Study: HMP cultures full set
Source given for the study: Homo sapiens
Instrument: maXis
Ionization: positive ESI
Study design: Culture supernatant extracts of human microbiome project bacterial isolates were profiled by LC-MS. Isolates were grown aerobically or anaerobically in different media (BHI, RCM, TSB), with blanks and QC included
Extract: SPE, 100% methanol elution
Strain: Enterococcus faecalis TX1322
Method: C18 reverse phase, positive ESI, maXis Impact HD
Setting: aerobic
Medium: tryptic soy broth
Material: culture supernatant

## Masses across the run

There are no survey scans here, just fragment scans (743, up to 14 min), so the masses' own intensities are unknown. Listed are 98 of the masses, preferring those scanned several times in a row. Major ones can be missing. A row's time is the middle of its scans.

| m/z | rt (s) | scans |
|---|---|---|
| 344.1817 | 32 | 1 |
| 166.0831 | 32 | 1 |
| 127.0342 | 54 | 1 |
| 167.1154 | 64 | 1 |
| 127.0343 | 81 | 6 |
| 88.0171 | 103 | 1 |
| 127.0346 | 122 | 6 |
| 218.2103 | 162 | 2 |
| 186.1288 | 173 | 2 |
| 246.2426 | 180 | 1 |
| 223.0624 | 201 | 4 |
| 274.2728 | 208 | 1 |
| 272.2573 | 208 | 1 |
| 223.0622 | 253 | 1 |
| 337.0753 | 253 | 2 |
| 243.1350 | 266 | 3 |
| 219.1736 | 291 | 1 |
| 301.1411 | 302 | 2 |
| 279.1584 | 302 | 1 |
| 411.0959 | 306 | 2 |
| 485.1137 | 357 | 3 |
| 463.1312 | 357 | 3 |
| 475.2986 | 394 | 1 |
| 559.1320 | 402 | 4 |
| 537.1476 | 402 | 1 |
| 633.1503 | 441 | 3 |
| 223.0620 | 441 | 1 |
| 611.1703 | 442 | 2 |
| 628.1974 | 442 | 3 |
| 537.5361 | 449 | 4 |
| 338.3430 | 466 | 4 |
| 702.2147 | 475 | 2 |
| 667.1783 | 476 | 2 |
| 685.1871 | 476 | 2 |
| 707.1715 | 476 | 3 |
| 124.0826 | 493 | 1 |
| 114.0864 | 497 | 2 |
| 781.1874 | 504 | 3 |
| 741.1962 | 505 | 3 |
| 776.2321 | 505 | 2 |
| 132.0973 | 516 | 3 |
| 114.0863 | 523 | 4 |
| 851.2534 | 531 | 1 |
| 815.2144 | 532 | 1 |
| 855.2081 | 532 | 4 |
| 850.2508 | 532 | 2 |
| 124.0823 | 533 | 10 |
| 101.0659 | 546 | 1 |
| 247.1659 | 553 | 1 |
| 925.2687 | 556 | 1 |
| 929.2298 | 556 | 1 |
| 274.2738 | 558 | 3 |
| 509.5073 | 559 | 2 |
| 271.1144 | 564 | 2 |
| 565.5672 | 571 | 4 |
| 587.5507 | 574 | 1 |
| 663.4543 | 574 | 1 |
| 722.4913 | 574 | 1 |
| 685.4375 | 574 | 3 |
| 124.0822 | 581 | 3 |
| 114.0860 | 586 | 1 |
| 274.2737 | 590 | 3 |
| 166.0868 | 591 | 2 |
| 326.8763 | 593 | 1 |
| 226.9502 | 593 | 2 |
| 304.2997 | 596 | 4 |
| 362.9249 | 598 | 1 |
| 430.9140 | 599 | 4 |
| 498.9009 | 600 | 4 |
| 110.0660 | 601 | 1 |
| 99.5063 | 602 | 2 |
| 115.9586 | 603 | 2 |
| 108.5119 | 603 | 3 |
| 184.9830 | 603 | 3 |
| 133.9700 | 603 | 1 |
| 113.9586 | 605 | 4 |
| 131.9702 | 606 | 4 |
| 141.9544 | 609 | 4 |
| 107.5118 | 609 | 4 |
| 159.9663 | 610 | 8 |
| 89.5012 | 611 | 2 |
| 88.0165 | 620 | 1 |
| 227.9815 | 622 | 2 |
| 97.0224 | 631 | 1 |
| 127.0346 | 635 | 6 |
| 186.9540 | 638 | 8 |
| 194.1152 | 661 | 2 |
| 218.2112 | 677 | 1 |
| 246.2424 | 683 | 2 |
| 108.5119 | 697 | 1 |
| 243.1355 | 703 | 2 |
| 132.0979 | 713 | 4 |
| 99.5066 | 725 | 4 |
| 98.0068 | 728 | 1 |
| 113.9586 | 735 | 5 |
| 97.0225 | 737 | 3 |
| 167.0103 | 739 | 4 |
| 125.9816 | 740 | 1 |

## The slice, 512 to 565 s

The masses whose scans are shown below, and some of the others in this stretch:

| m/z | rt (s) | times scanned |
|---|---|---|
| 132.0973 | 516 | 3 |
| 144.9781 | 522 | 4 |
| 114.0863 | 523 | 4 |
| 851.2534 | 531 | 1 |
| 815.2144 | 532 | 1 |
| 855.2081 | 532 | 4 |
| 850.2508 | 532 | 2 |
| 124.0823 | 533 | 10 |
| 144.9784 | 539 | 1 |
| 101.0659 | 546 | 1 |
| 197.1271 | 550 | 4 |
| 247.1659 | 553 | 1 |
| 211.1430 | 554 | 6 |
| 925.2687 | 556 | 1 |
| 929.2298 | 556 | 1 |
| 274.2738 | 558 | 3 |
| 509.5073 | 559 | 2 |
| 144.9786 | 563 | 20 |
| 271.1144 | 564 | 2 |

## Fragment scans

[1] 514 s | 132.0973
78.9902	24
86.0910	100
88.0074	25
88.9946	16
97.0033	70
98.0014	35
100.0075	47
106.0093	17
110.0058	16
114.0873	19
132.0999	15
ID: Mass differences fit H2O to 114.0873, CH2O2 to 86.0910.

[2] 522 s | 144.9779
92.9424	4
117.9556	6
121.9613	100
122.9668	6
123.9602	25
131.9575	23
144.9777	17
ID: Reads as inorganic or metal-containing ion. This scan alone may not settle the call.

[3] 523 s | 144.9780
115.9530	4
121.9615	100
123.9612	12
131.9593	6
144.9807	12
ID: Reads as inorganic or metal-containing ion. This scan alone may not settle the call.

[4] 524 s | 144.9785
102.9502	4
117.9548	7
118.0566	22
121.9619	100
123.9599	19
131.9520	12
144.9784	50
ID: Reads as inorganic or metal-containing ion. This scan alone may not settle the call.

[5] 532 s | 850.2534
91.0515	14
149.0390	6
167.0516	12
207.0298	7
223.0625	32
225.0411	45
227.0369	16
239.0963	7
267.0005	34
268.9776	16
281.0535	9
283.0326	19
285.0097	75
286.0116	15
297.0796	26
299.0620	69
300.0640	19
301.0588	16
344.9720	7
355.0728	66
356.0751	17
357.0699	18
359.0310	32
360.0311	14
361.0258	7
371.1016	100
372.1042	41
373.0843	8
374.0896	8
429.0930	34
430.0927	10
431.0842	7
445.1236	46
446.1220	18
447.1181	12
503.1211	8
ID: Reads as siloxane background ion.

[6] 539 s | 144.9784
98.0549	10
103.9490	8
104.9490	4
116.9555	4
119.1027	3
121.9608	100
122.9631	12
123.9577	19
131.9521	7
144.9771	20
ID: Reads as inorganic or metal-containing ion. This scan alone may not settle the call.

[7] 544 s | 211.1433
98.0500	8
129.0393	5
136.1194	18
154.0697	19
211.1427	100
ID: Tentative composition C11H19N2O2+. This scan alone may not settle the call.

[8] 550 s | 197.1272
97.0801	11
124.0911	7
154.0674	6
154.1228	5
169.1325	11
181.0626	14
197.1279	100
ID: Tentative composition C10H17N2O2+. This scan alone may not settle the call.

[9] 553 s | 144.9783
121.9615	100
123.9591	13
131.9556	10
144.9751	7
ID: Reads as inorganic or metal-containing ion.

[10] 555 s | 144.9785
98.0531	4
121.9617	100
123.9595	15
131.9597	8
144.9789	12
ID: Reads as inorganic or metal-containing ion. This scan alone may not settle the call.

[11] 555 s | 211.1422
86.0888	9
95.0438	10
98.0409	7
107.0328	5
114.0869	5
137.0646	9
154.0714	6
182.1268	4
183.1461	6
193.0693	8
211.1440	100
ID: Tentative composition C11H19N2O2+. This scan alone may not settle the call.

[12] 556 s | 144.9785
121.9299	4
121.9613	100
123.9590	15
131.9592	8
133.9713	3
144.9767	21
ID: Reads as inorganic or metal-containing ion. This scan alone may not settle the call.

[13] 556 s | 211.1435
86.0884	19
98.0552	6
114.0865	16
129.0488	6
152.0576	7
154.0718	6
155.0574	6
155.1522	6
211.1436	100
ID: Tentative composition C11H19N2O2+.

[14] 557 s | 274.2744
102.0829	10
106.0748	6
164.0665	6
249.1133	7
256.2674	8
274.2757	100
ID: Tentative composition C16H36NO2+.

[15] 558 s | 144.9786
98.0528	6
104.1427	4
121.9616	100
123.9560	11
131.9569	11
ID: Reads as inorganic or metal-containing ion. This scan alone may not settle the call.

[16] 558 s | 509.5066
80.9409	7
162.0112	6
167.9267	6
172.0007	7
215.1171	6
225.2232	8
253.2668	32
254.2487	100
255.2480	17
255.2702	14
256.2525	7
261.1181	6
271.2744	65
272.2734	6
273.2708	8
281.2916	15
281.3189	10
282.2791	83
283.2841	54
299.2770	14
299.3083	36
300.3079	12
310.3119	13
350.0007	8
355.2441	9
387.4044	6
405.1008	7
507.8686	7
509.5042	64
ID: Tentatively N-[2-(tetradecanoylamino)ethyl]hexadecanamide, CCCCCCCCCCCCCCCC(=O)NCCNC(=O)CCCCCCCCCCCCC or a related isomer (C32H64N2O2, [M+H]+). This scan alone may not settle the call.
Annotated peaks:
- 509.5042 precursor
- 310.3119 C20H40NO+
- 282.2791 C18H36NO+
- 281.3189 C20H41+
- 271.2744 C16H35N2O+
- 254.2487 C16H32NO+

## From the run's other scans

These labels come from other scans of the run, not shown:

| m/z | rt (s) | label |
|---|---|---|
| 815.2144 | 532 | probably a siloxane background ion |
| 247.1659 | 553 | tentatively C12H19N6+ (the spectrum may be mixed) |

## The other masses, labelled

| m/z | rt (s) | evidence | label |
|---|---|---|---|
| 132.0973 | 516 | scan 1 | unlabelled |
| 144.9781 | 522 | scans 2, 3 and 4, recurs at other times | probably an inorganic or metal-containing ion (perhaps background, or a peak's tail) |
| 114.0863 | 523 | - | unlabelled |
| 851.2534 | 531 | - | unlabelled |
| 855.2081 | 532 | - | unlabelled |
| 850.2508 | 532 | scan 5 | probably a siloxane background ion |
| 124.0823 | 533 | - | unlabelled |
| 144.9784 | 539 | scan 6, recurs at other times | probably an inorganic or metal-containing ion (perhaps background, or a peak's tail) |
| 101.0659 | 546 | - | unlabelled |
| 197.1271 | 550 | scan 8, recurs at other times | tentatively C10H17N2O2+ (perhaps background, or a peak's tail) |
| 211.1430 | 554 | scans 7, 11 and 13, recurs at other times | tentatively C11H19N2O2+ (perhaps background, or a peak's tail) |
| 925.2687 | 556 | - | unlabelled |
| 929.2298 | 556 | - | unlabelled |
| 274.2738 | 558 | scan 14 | tentatively C16H36NO2+ |
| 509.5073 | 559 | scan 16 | tentatively N-[2-(tetradecanoylamino)ethyl]hexadecanamide or an isomer, C32H64N2O2 [M+H]+, usually a lab contaminant |
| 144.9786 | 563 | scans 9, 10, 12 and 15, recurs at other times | probably an inorganic or metal-containing ion (perhaps background, or a peak's tail) |
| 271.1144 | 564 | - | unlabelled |